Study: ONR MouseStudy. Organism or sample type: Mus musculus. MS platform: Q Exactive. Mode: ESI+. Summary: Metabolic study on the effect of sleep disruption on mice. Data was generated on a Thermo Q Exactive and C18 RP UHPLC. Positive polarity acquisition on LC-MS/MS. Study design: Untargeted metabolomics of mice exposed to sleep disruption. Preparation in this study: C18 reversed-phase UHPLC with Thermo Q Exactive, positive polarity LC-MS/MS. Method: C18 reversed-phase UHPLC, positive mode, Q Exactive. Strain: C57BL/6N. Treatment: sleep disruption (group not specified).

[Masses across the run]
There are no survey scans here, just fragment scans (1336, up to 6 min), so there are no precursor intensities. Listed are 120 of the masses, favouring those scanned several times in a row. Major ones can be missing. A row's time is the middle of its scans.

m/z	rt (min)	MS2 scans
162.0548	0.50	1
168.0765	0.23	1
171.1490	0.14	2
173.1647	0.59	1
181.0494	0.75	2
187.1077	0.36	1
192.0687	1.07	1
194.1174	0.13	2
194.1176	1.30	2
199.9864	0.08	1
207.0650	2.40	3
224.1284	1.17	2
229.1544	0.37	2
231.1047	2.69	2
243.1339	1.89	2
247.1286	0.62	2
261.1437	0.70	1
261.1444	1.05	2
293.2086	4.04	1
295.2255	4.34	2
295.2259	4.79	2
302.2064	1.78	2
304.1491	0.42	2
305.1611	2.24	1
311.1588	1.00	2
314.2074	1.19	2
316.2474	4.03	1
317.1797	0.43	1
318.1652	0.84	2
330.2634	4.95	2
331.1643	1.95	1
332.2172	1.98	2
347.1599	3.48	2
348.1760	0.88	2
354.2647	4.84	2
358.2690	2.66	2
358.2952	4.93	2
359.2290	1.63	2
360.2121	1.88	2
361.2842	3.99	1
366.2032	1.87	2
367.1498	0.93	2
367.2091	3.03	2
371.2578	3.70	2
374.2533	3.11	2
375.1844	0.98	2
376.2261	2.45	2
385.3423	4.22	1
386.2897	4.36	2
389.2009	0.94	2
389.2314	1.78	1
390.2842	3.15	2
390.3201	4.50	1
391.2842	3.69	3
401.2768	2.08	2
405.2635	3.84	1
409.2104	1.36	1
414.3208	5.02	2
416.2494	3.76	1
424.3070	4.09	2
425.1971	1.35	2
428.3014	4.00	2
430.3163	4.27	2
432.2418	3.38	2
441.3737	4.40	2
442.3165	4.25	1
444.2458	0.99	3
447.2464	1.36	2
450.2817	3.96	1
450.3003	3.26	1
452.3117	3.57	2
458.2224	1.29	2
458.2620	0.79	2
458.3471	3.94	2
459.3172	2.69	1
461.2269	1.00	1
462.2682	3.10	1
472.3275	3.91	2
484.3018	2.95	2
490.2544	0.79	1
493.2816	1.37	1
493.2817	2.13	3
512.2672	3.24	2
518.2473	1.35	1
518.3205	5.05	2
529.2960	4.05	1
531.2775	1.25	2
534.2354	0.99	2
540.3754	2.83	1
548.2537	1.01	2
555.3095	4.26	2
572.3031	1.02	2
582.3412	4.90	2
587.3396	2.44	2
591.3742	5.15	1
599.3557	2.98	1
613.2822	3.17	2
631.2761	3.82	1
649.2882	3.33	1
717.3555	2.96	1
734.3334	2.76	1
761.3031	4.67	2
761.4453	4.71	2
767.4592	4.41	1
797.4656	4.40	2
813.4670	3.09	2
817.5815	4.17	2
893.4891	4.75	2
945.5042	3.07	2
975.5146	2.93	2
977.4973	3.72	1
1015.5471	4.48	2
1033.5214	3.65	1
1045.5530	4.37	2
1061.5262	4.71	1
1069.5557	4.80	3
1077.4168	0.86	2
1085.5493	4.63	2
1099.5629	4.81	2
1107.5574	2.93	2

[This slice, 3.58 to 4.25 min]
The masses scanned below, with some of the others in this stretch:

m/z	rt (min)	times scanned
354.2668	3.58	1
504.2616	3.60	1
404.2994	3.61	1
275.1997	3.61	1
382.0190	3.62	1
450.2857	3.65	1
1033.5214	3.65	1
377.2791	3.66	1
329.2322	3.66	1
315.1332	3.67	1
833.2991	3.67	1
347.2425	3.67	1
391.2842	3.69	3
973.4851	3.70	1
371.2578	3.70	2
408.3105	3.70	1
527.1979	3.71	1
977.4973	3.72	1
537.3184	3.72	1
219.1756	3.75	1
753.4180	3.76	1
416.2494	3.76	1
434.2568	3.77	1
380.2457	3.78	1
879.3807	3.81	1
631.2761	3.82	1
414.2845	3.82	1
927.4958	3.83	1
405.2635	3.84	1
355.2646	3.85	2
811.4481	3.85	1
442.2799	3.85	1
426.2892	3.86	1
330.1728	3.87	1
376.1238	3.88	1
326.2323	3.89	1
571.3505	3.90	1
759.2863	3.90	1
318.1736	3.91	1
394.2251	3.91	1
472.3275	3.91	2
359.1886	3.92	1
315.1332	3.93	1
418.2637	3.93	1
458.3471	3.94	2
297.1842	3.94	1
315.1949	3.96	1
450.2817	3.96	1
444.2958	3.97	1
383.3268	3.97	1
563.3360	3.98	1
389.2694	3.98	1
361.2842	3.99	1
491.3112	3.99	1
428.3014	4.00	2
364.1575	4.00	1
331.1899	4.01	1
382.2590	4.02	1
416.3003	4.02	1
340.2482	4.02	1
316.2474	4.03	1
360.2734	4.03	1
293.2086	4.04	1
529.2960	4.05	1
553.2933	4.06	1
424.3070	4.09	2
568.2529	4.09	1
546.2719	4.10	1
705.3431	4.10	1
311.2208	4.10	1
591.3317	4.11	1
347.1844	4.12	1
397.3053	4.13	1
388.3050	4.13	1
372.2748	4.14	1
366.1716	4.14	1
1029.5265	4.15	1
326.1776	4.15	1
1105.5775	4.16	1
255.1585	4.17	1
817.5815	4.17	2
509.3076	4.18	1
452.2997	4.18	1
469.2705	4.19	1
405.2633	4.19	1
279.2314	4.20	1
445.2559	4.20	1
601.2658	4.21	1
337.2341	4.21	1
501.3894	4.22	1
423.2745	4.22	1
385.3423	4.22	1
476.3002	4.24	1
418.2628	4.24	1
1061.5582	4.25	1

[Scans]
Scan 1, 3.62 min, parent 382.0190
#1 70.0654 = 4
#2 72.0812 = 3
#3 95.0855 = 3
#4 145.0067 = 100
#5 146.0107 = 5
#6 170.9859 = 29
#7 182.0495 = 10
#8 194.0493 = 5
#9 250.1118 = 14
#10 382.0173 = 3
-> Formula: undetermined. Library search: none.

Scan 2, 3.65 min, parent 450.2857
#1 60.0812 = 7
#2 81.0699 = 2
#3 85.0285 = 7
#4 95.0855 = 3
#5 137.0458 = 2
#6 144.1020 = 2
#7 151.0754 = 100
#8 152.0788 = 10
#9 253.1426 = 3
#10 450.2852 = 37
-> Small ions: 85.0285 C4H5O2+, 60.0812 C3H10N+. Formula: undetermined. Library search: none.

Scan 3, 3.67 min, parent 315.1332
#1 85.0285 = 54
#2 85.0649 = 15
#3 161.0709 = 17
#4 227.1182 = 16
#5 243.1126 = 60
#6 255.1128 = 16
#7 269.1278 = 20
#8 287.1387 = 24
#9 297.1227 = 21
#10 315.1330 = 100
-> The ion is C17H19N2O4+.
Fragment ions: 85.0285 = C4H5O2+ | 85.0649 = C5H9O+ | 161.0709 = C9H9N2O+ | 227.1182 = C14H15N2O+ (loss of C3H4O3) | 243.1126 = C14H15N2O2+ (loss of C3H4O2) | 255.1128 = C15H15N2O2+ (loss of C2H4O2) | 269.1278 = C16H17N2O2+ (loss of CH2O2) | 287.1387 = C16H19N2O3+ (loss of CO) | 297.1227 = C17H17N2O3+ (loss of H2O) | 315.1330 = precursor

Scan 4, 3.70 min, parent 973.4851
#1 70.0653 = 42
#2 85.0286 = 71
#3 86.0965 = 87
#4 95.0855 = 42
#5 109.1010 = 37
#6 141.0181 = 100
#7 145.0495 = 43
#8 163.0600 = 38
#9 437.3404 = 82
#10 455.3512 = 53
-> Small ions: 109.1010 C8H13+, 95.0855 C7H11+, 86.0965 C5H12N+, 85.0286 C4H5O2+, 70.0653 C4H8N+. Formula: undetermined. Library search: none.

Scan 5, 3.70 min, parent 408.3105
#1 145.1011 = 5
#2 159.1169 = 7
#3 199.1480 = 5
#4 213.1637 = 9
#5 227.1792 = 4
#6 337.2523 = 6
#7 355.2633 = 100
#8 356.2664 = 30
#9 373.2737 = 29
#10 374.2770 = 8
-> [M+NH4]+ of C24H38O4; a weak lead is 7alpha-hydroxy-3-oxo-5beta-cholan-24-oate, CC(CCC(=O)O)C1CCC2C3C(O)CC4CC(=O)CCC4(C)C3CCC12C or something close to it.
Fragment ions: 145.1011 = C11H13+ | 159.1169 = C12H15+ | 199.1480 = C15H19+ | 213.1637 = C16H21+ | 337.2523 = C24H33O+ | 355.2633 = C24H35O2+ (loss of 2 H2O + NH3) | 373.2737 = C24H37O3+ (loss of H2O + NH3)

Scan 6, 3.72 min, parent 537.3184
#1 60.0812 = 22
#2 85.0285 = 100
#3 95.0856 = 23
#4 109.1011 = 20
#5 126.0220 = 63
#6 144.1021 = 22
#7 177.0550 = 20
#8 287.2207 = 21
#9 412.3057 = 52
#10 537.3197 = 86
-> Likely formula C25H48N2O8S ([M+H]+, ion C25H49N2O8S+).
Fragment ions: 60.0812 = C3H10N+ | 85.0285 = C4H5O2+ | 95.0856 = C7H11+ | 109.1011 = C8H13+ | 126.0220 = C2H8NO3S+ | 144.1021 = C7H14NO2+ | 177.0550 = C10H9O3+ | 287.2207 = C16H31O4+ | 412.3057 = C23H42NO5+ | 537.3197 = precursor
Possible structures for C25H48N2O8S [M+H]+ (probability): C[N+](C)(C)CC(CC(=O)[O-])OC(=O)CCCCCCCCCCCCCCC(=O)NCCS(=O)(=O)O (in silico): 0.21 | something else: 0.79

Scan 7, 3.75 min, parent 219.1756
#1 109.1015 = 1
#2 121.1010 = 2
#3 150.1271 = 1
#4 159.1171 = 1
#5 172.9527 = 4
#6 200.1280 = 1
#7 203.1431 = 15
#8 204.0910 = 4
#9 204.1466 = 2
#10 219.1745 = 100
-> Small ions: 159.1171 C12H15+, 121.1010 C9H13+, 109.1015 C8H13+. Formula: undetermined. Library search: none.

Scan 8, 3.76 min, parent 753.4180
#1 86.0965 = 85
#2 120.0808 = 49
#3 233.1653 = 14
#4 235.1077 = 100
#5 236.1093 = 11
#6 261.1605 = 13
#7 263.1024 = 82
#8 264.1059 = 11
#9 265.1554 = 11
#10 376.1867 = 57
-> Small ions: 120.0808 C8H10N+, 86.0965 C5H12N+. Formula: undetermined. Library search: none.

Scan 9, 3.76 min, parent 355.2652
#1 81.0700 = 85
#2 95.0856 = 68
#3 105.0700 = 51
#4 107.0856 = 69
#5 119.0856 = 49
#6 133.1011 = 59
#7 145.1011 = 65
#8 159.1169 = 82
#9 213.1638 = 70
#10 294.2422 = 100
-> The ion is C24H35O2+.
Fragment ions: 81.0700 = C6H9+ | 95.0856 = C7H11+ | 105.0700 = C8H9+ | 107.0856 = C8H11+ | 119.0856 = C9H11+ | 133.1011 = C10H13+ | 145.1011 = C11H13+ | 159.1169 = C12H15+ | 213.1638 = C16H21+
Possible structures for C24H38O4 [M+H-2H2O]+ (probability): Apocholic acid, CC(CCC(=O)O)C1CCC2=C3CCC4CC(O)CCC4(C)C3CC(O)C21C: 0.33 | CC(CCC(=O)O)C1CCC2C3C(O)CC4CCC=CC4(C)C3CC(O)C12C: 0.11 | something else: 0.56

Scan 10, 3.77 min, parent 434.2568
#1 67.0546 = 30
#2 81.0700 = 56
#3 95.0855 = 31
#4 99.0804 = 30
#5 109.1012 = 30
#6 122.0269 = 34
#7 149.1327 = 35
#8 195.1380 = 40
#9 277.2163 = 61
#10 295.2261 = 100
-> Ranked ion formulas (unconfirmed): C21H40NO6S+ 0.89. If right, neutral C21H39NO6S, [M+H]+. Under C21H40NO6S+: assigned product ions: 295.2261 C18H31O3+, 277.2163 C18H29O2+, 195.1380 C12H19O2+, 149.1327 C11H17+, 122.0269 C3H8NO2S+, 109.1012 C8H13+, 99.0804 C6H11O+, 95.0855 C7H11+, 81.0700 C6H9+, 67.0546 C5H7+. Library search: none.

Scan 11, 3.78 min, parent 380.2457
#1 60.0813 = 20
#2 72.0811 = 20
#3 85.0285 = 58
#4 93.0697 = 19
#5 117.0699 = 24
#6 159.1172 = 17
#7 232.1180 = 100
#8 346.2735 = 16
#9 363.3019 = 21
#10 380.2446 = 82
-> Small ions: 159.1172 C12H15+, 117.0699 C9H9+, 93.0697 C7H9+, 85.0285 C4H5O2+, 72.0811 C4H10N+, 60.0813 C3H10N+. Ranked ion formulas (unconfirmed): C18H38NO5S+ 0.39. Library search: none.

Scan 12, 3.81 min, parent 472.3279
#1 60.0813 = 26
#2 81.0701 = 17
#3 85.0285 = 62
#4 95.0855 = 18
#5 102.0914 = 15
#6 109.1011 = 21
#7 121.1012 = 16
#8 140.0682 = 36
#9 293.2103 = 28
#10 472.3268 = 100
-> Likely formula C25H45NO7 ([M+H]+, ion C25H46NO7+).
Fragment ions: 60.0813 = C3H10N+ | 81.0701 = C6H9+ | 85.0285 = C4H5O2+ | 95.0855 = C7H11+ | 102.0914 = C5H12NO+ | 109.1011 = C8H13+ | 121.1012 = C9H13+ | 293.2103 = C18H29O3+ | 472.3268 = precursor

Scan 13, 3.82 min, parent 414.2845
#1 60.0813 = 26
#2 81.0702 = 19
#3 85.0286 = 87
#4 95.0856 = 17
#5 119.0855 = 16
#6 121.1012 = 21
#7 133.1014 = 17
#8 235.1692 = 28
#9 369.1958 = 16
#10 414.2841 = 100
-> Fragments are those of a acylcarnitine. Mass fits CAR 15:2;O2, C22H39NO6, as [M+H]+. Only the carbons, unsaturation and extra oxygens of the chain are known.
Fragment ions: 60.0813 = C3H10N+ | 81.0702 = C6H9+ | 85.0286 = C4H5O2+ | 95.0856 = C7H11+ | 119.0855 = C9H11+ | 121.1012 = C9H13+ | 133.1014 = C10H13+ | 235.1692 = C15H23O2+ | 414.2841 = precursor

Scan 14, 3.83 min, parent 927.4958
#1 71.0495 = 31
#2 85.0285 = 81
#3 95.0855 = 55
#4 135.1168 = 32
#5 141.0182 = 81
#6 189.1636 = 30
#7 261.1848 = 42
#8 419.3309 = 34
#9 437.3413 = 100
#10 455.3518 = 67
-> The ion is C47H75O18+.
Fragment ions: 71.0495 = C4H7O+ | 85.0285 = C4H5O2+ | 95.0855 = C7H11+ | 135.1168 = C10H15+ | 141.0182 = C6H5O4+ | 189.1636 = C14H21+ | 261.1848 = C17H25O2+ | 419.3309 = C30H43O+ | 437.3413 = C30H45O2+ | 455.3518 = C30H47O3+

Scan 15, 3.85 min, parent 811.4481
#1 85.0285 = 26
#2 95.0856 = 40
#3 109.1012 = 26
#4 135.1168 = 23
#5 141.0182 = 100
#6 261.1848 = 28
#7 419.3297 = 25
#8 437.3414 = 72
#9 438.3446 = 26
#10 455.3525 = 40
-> [M+H]+ of C42H66O15: Spinasaponin B, CC1(C)CCC2(C(=O)O)CCC3(C)C(=CCC4C5(C)CCC(OC6OC(C(=O)O)C(O)C(OC7OC(CO)C(O)C(O)C7O)C6O)C(C)(CO)C5CCC43C)C2C1, or an isomer much like it.
Fragment ions: 85.0285 = C4H5O2+ | 95.0856 = C7H11+ | 109.1012 = C8H13+ | 135.1168 = C10H15+ | 141.0182 = C6H5O4+ | 261.1848 = C17H25O2+ | 419.3297 = C30H43O+ | 437.3414 = C30H45O2+ | 455.3525 = C30H47O3+

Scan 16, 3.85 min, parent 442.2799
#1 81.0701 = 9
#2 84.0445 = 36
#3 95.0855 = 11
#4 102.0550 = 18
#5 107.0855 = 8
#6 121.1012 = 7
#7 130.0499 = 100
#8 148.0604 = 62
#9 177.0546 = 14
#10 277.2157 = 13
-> Likely formula C23H39NO7 ([M+H]+, ion C23H40NO7+). Class: Carboxylic acids and derivatives.
Fragment ions: 81.0701 = C6H9+ | 84.0445 = C4H6NO+ | 95.0855 = C7H11+ | 102.0550 = C4H8NO2+ | 107.0855 = C8H11+ | 121.1012 = C9H13+ | 130.0499 = C5H8NO3+ | 148.0604 = C5H10NO4+ | 177.0546 = C10H9O3+ | 277.2157 = C18H29O2+

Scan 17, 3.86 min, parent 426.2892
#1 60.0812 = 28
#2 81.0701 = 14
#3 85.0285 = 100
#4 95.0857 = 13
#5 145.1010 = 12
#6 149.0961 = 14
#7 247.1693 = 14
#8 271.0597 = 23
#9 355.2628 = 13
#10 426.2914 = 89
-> Small ions: 149.0961 C10H13O+, 145.1010 C11H13+, 95.0857 C7H11+, 85.0285 C4H5O2+, 81.0701 C6H9+, 60.0812 C3H10N+. Formula: undetermined. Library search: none.

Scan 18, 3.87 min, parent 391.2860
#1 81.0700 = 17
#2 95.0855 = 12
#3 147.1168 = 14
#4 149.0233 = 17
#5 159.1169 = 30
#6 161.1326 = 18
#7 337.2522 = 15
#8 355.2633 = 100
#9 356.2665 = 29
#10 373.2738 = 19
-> Comes out with scan 5, and together they fit one molecule, C24H38O4, as [M+NH4]+ there and [M+H]+ here. Going by this scan only: Likely cholic acid, CC(CCC(=O)O)C1CCC2C3C(O)CC4CC(O)CCC4(C)C3CC(O)C12C or a close isomer (C24H40O5, [M+H-H2O]+).
Fragment ions: 81.0700 = C6H9+ | 95.0855 = C7H11+ | 147.1168 = C11H15+ | 149.0233 = C8H5O3+ | 159.1169 = C12H15+ | 161.1326 = C12H17+ | 337.2522 = C24H33O+ (loss of 3 H2O) | 355.2633 = C24H35O2+ (loss of 2 H2O) | 373.2738 = C24H37O3+ (loss of H2O)
Possible structures (probability): cholic acid, CC(CCC(=O)O)C1CCC2C3C(O)CC4CC(O)CCC4(C)C3CC(O)C12C as [M+H-H2O]+: 0.35 | CC(CCC(=O)O)C1CCC2C3CCC4CC(O)CCC4(C)C34OC4CC12C as [M+H]+: 0.04 | 3beta-Hydroxy-11-oxo-5beta-cholan-24-oic Acid, CC(CCC(=O)O)C1CCC2C3CCC4CC(O)CCC4(C)C3C(=O)CC12C as [M+H]+: 0.04 | CC(CCC(=O)O)C1CCC2C3C(O)CC4CC(O)CCC4(C)C3C(O)CC12C as [M+H-H2O]+: 0.04 | 3alpha,12alpha,15alpha-Trihydroxy-5beta-cholan-24-oic Acid, CC(CCC(=O)O)C1CC(O)C2C3CCC4CC(O)CCC4(C)C3CC(O)C12C as [M+H-H2O]+: 0.04 | something else: 0.49

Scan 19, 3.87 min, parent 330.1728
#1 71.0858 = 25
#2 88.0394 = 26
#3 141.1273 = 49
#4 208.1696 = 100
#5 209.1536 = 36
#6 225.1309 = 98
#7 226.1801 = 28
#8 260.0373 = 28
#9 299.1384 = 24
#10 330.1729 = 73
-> The ion is C16H28NO4S+.
Fragment ions: 71.0858 = C5H11+ | 88.0394 = C3H6NO2+ | 141.1273 = C9H17O+ | 208.1696 = C13H22NO+ | 209.1536 = C13H21O2+ | 225.1309 = C13H21OS+ | 226.1801 = C13H24NO2+ | 330.1729 = precursor

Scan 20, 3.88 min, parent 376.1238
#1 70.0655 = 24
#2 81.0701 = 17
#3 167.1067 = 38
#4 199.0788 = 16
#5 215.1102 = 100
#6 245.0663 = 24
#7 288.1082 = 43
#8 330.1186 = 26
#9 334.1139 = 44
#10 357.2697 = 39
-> Ion formula probably C16H26NO5S2+.
Fragment ions: 70.0655 = C4H8N+ | 81.0701 = C6H9+ | 167.1067 = C10H15O2+ | 199.0788 = C10H15O2S+ | 215.1102 = C11H19O2S+ | 245.0663 = C11H17O2S2+ | 288.1082 = C13H22NO2S2+ (loss of C3H4O3) | 330.1186 = C15H24NO3S2+ (loss of CH2O2) | 334.1139 = C14H24NO4S2+ (loss of C2H2O)

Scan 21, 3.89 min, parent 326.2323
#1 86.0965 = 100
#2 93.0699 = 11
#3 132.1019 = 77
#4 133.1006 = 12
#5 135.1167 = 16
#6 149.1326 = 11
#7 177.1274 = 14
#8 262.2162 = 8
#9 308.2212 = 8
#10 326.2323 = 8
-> Likely formula C18H31NO4 ([M+H]+, ion C18H32NO4+).
Fragment ions: 86.0965 = C5H12N+ | 93.0699 = C7H9+ | 132.1019 = C6H14NO2+ | 133.1006 = C10H13+ | 135.1167 = C10H15+ | 149.1326 = C11H17+ | 177.1274 = C12H17O+ | 262.2162 = C17H28NO+ (loss of CH2O2 + H2O) | 308.2212 = C18H30NO3+ (loss of H2O) | 326.2323 = precursor
Possible structures for C18H31NO4 [M+H]+ (probability): N-<9,10-dihydrojasmonoyl>-(S)-isoleucine, CCCCCC1C(=O)CCC1CC(=O)NC(C(=O)O)C(C)CC: 0.21 | something else: 0.79

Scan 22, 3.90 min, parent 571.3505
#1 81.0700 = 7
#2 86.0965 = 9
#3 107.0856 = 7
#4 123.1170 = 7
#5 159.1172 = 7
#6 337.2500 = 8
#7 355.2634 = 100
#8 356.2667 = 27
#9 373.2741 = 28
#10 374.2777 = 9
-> Likely formula C30H50O10 ([M+H]+, ion C30H51O10+). Much of the strong signal is not assigned to this ion.

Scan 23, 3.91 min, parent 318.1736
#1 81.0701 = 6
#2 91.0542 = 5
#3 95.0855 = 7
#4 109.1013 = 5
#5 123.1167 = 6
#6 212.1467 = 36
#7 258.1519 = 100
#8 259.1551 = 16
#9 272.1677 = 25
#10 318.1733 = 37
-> Likely formula C15H27NO4S ([M+H]+, ion C15H28NO4S+).
Fragment ions: 81.0701 = C6H9+ | 91.0542 = C7H7+ | 95.0855 = C7H11+ | 109.1013 = C8H13+ | 123.1167 = C9H15+ | 212.1467 = C12H22NS+ | 258.1519 = C13H24NO2S+ (loss of C2H4O2) | 272.1677 = C14H26NO2S+ (loss of CH2O2) | 318.1733 = precursor

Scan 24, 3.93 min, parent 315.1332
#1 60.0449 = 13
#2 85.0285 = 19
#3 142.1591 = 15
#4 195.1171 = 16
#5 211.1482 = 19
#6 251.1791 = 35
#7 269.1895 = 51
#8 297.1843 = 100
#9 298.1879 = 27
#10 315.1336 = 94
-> Small ions: 85.0285 C4H5O2+, 60.0449 C2H6NO+. Formula: undetermined. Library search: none.

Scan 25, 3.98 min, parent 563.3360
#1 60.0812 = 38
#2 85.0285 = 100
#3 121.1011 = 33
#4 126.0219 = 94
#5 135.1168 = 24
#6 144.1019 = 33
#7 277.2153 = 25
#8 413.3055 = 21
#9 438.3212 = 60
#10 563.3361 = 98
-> Likely formula C27H50N2O8S ([M+H]+, ion C27H51N2O8S+).
Fragment ions: 60.0812 = C3H10N+ | 85.0285 = C4H5O2+ | 121.1011 = C9H13+ | 126.0219 = C2H8NO3S+ | 135.1168 = C10H15+ | 144.1019 = C7H14NO2+ | 277.2153 = C18H29O2+ | 438.3212 = C25H44NO5+ | 563.3361 = precursor
Possible structures for C27H50N2O8S [M+H]+ (probability): C[N+](C)(C)CC(CC(=O)[O-])OC(=O)CCCCCCCC=CCCCCCCCC(=O)NCCS(=O)(=O)O (in silico): 0.19 | something else: 0.81

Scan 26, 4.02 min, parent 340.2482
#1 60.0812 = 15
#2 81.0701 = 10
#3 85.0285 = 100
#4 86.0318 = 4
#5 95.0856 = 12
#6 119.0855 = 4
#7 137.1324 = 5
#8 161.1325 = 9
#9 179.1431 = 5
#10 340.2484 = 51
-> Level 3: CAR 12:2 | C19H33NO4 | [M+H]+. The chain is known only by its carbons and double bonds.
Fragment ions: 60.0812 = C3H10N+ | 81.0701 = C6H9+ | 85.0285 = C4H5O2+ | 95.0856 = C7H11+ | 119.0855 = C9H11+ | 137.1324 = C10H17+ | 161.1325 = C12H17+ | 179.1431 = C12H19O+ | 340.2484 = precursor

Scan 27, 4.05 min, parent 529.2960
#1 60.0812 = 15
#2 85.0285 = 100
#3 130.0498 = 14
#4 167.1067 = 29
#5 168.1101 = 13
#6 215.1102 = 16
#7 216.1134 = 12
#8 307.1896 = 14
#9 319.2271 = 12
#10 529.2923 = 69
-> Small ions: 130.0498 C5H8NO3+, 85.0285 C4H5O2+, 60.0812 C3H10N+. Formula: undetermined. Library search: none.

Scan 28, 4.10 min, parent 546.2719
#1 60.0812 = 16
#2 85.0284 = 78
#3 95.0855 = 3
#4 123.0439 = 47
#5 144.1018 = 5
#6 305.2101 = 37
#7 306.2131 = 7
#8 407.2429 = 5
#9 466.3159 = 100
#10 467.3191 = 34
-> Likely formula C26H43NO9S ([M+H]+, ion C26H44NO9S+).
Fragment ions: 60.0812 = C3H10N+ | 85.0284 = C4H5O2+ | 123.0439 = C7H7O2+ | 144.1018 = C7H14NO2+ | 305.2101 = C19H29O3+ | 407.2429 = C23H35O6+ | 466.3159 = C26H44NO6+ (loss of SO3)
Possible structures for C26H43NO9S [M+H]+ (probability): C[N+](C)(C)CC(CC(=O)[O-])OC(=O)CCCCCCCCCCCCc1cc(O)cc(OS(=O)(=O)O)c1 (in silico): 0.22 | something else: 0.78

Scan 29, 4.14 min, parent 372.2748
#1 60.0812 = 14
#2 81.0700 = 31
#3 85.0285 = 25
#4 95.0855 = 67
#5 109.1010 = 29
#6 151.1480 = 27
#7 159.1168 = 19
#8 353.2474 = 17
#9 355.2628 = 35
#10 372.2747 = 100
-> The ion is C20H38NO5+.
Fragment ions: 60.0812 = C3H10N+ | 81.0700 = C6H9+ | 85.0285 = C4H5O2+ | 95.0855 = C7H11+ | 109.1010 = C8H13+ | 151.1480 = C11H19+ | 159.1168 = C12H15+ | 372.2747 = precursor

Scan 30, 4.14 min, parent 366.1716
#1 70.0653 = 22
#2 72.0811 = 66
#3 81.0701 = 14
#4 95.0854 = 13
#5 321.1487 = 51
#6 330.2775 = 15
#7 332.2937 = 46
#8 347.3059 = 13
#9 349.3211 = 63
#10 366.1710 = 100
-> Ion formula probably C17H29NNaO4S+. This ion alone may not settle the call.
Fragment ions: 70.0653 = C4H8N+ | 72.0811 = C4H10N+ | 81.0701 = C6H9+ | 95.0854 = C7H11+ | 321.1487 = C16H26NaO3S+ (loss of CH3NO) | 366.1710 = precursor

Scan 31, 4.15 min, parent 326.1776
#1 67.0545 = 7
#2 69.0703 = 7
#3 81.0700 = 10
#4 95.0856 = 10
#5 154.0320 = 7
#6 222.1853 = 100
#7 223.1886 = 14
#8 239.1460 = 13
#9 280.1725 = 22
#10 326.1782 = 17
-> The ion is C17H28NO3S+.
Fragment ions: 67.0545 = C5H7+ | 69.0703 = C5H9+ | 81.0700 = C6H9+ | 95.0856 = C7H11+ | 154.0320 = C7H8NOS+ | 222.1853 = C14H24NO+ | 239.1460 = C14H23OS+ (loss of C3H5NO2) | 280.1725 = C16H26NOS+ (loss of CH2O2) | 326.1782 = precursor

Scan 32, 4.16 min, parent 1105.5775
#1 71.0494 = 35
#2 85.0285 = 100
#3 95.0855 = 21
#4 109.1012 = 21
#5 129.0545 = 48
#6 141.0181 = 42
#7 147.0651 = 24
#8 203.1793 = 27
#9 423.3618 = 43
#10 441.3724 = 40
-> Likely formula C54H88O23 ([M+H]+, ion C54H89O23+).
Fragment ions: 71.0494 = C4H7O+ | 85.0285 = C4H5O2+ | 95.0855 = C7H11+ | 109.1012 = C8H13+ | 129.0545 = C6H9O3+ | 141.0181 = C6H5O4+ | 147.0651 = C6H11O4+ | 203.1793 = C15H23+ | 423.3618 = C30H47O+ | 441.3724 = C30H49O2+
Possible structures for C54H88O23 [M+H]+ (probability): Primulic acid, CC1OC(OC2C(OC3CCC4(C)C(CCC5(C)C4CC=C4C6CC(C)(C)CCC6(CO)C(O)CC45C)C3(C)C)OC(C(=O)O)C(OC3OC(COC4OC(CO)C(O)C(O)C4O)C(O)C(O)C3O)C2O)C(O)C(O)C1O: 0.26 | CC1OC(OC2C(OC3OC(CO)C(O)C(O)C3OC3OC(CO)C(O)C(O)C3O)OC(C(=O)OC3CCC4(C)C(CCC5(C)C4CC=C4C6CC(C)(C)CCC6(CO)C(O)CC45C)C3(C)C)C(O)C2O)C(O)C(O)C1O: 0.06 | something else: 0.68

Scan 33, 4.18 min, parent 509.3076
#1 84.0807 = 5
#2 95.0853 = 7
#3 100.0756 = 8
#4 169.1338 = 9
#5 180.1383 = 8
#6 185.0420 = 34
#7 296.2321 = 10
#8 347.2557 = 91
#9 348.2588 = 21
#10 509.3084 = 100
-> Likely formula C26H46O8 ([M+Na]+, ion C26H46NaO8+).
Fragment ions: 95.0853 = C7H11+ | 185.0420 = C6H10NaO5+ | 347.2557 = C20H36NaO3+ | 509.3084 = precursor

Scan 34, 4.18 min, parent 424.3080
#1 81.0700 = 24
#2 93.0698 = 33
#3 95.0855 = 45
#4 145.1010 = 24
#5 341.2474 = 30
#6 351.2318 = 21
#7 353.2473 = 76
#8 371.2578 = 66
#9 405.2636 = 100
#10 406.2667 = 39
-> Small ions: 145.1010 C11H13+, 95.0855 C7H11+, 93.0698 C7H9+, 81.0700 C6H9+. Formula: undetermined. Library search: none.

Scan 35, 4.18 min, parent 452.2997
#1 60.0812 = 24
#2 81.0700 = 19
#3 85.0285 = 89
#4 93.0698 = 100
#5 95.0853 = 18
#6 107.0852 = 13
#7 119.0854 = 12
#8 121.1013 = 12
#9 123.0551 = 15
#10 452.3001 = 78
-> Level 3: CAR 18:4;O2 | C25H41NO6 | [M+H]+. Only the carbons, unsaturation and extra oxygens of the chain are known.
Fragment ions: 60.0812 = C3H10N+ | 81.0700 = C6H9+ | 85.0285 = C4H5O2+ | 93.0698 = C7H9+ | 95.0853 = C7H11+ | 107.0852 = C8H11+ | 119.0854 = C9H11+ | 121.1013 = C9H13+ | 452.3001 = precursor

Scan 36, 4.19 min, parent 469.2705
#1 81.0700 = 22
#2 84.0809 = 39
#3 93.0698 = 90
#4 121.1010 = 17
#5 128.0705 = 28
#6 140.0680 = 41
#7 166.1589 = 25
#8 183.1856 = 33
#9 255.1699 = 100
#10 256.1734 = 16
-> Small ions: 166.1589 C11H20N+, 128.0705 C6H10NO2+, 121.1010 C9H13+, 93.0698 C7H9+, 84.0809 C5H10N+, 81.0700 C6H9+. Formula: undetermined. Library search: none.

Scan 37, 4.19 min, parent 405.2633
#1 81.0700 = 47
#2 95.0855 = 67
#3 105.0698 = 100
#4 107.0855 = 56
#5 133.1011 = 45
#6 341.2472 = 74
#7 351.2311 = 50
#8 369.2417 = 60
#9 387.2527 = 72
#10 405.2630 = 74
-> Level 3: related to the [M+H-H2O]+ ion of cholic acid, CC(CCC(=O)O)C1CCC2C3C(O)CC4CC(O)CCC4(C)C3CC(O)C12C, with +O -H2 (+13.9793 Da). 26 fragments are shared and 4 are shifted. That gives C24H37O5+. The formula is firmer than the structure.
Fragment ions: 81.0700 = C6H9+ | 95.0855 = C7H11+ | 105.0698 = C8H9+ | 107.0855 = C8H11+ | 133.1011 = C10H13+ | 351.2311 = C24H31O2+ (loss of 3 H2O) | 369.2417 = C24H33O3+ (loss of 2 H2O) | 387.2527 = C24H35O4+ (loss of H2O) | 405.2630 = precursor

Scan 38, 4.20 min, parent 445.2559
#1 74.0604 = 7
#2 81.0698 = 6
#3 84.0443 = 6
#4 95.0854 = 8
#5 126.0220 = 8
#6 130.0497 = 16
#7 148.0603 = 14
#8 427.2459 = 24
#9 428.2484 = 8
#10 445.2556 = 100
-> Likely formula C24H38O6 ([M+Na]+, ion C24H38NaO6+).
Fragment ions: 81.0698 = C6H9+ | 95.0854 = C7H11+ | 427.2459 = C24H36NaO5+ (loss of H2O) | 445.2556 = precursor

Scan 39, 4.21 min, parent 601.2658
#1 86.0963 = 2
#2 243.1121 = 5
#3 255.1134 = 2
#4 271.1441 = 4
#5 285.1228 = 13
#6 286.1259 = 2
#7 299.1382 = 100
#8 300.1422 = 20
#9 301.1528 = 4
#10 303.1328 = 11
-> The ion is C33H37N4O7+.
Fragment ions: 243.1121 = C14H15N2O2+ | 285.1228 = C16H17N2O3+ | 299.1382 = C17H19N2O3+ | 303.1328 = C16H19N2O4+

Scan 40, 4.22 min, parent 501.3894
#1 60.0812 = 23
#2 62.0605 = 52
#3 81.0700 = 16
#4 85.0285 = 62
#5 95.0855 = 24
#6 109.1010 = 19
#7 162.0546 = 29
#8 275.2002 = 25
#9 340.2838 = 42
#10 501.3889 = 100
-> Ranked ion formulas (unconfirmed): C27H53N2O6+ 0.69. Under C27H53N2O6+: fragment formulas: 340.2838 C20H38NO3+, 275.2002 C18H27O2+, 162.0546 C9H8NO2+, 109.1010 C8H13+, 95.0855 C7H11+, 85.0285 C4H5O2+, 81.0700 C6H9+, 62.0605 C2H8NO+, 60.0812 C3H10N+. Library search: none.

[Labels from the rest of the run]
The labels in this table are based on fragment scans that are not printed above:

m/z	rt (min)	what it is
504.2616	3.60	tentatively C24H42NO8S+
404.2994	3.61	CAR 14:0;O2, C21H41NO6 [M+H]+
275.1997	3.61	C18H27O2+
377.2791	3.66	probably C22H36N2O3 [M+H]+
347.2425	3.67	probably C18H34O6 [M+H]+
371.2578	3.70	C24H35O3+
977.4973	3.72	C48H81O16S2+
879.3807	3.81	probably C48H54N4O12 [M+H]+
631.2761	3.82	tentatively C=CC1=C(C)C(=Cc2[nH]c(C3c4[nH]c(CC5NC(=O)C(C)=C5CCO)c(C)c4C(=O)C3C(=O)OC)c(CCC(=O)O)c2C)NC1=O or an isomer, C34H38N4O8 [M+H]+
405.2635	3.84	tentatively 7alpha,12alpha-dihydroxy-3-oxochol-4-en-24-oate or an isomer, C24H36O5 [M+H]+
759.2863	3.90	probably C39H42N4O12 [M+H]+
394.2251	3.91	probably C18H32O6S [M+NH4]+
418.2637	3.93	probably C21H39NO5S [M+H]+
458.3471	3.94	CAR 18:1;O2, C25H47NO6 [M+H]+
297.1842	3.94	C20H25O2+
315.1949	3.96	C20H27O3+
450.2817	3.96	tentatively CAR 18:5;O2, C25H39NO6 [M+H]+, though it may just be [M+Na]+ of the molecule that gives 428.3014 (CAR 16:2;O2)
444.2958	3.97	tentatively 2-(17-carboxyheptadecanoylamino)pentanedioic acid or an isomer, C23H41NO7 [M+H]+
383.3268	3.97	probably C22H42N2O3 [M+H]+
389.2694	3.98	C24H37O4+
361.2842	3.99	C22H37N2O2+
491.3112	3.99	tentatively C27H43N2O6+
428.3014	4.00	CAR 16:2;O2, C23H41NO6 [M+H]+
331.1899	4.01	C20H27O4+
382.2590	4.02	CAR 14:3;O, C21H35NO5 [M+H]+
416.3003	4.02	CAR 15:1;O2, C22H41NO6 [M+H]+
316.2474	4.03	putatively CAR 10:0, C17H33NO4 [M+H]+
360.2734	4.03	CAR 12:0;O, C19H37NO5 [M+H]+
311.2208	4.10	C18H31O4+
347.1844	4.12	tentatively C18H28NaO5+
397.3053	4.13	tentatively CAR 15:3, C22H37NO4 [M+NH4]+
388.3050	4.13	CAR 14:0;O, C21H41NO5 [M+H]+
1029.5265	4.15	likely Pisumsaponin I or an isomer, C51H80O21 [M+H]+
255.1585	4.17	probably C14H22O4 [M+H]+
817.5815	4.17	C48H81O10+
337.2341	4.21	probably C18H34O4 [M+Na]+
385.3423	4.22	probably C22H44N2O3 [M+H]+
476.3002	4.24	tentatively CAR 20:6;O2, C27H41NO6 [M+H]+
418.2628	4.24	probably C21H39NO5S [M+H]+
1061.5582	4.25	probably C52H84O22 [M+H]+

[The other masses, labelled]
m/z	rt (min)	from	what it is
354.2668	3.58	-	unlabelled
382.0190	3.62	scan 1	unlabelled
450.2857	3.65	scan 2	unlabelled
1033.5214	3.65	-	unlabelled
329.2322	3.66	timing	probably [M+H-H2O]+ of the molecule that gives 347.2425 (C18H34O6)
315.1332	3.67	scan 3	C17H19N2O4+
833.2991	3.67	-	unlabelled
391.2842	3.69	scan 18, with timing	likely cholic acid or an isomer, C24H40O5 [M+H-H2O]+, though it may just be [M+H]+ of the molecule that gives 408.3105 (tentatively 7alpha-hydroxy-3-oxo-5beta-cholan-24-oate or an isomer)
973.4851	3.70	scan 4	unlabelled
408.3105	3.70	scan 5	tentatively 7alpha-hydroxy-3-oxo-5beta-cholan-24-oate or an isomer, C24H38O4 [M+NH4]+
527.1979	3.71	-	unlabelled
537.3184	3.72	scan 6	probably C25H48N2O8S [M+H]+
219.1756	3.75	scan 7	unlabelled
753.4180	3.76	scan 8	unlabelled
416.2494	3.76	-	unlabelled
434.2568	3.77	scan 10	unlabelled
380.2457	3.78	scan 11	unlabelled
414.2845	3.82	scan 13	CAR 15:2;O2, C22H39NO6 [M+H]+
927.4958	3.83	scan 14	C47H75O18+
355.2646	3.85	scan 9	C24H35O2+
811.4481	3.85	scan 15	Spinasaponin B or an isomer, C42H66O15 [M+H]+
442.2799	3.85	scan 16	probably C23H39NO7 [M+H]+
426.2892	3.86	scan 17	unlabelled
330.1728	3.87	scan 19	C16H28NO4S+
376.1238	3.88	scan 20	tentatively C16H26NO5S2+
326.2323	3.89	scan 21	probably C18H31NO4 [M+H]+
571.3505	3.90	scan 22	probably C30H50O10 [M+H]+ (the spectrum may be mixed)
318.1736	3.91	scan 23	probably C15H27NO4S [M+H]+
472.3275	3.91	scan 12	probably C25H45NO7 [M+H]+
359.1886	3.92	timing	probably [M+H-H2O]+ of the molecule that gives 394.2251 (C18H32O6S)
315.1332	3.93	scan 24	unlabelled
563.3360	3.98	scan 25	probably C27H50N2O8S [M+H]+
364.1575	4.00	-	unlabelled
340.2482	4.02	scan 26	CAR 12:2, C19H33NO4 [M+H]+
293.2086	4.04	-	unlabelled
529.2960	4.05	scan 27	unlabelled
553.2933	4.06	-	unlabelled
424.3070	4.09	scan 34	unlabelled
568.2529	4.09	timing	probably [M+Na]+ of the molecule that gives 546.2719 (C26H43NO9S)
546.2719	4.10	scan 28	probably C26H43NO9S [M+H]+
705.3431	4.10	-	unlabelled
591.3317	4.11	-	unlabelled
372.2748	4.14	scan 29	C20H38NO5+
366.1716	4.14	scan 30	tentatively C17H29NNaO4S+
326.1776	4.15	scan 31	C17H28NO3S+
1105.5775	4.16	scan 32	probably C54H88O23 [M+H]+
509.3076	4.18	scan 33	probably C26H46O8 [M+Na]+
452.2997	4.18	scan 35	CAR 18:4;O2, C25H41NO6 [M+H]+
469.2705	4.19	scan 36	unlabelled
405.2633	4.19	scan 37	C24H37O5+
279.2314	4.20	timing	probably [M+H-2H2O]+ of the molecule that gives 337.2341 (C18H34O4)
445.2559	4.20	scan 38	probably C24H38O6 [M+Na]+
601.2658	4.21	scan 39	C33H37N4O7+
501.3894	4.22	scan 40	unlabelled
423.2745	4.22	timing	probably [M+H]+ of the molecule that gives 445.2559 (C24H38O6)

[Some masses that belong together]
- At 3.67 min, 2 masses probably come from one molecule, C18H34O6: 347.2425 [M+H]+ and 329.2322 [M+H-H2O]+.
- At 3.91 min, 2 masses probably come from one molecule, C18H32O6S: 394.2251 [M+NH4]+ and 359.1886 [M+H-H2O]+.
- At 4.10 min, 2 masses probably come from one molecule, C26H43NO9S: 546.2719 [M+H]+ and 568.2529 [M+Na]+.
- At 4.20 min, 2 masses probably come from one molecule, C24H38O6: 445.2559 [M+Na]+ and 423.2745 [M+H]+.
- At 4.21 min, 2 masses probably come from one molecule, C18H34O4: 337.2341 [M+Na]+ and 279.2314 [M+H-2H2O]+.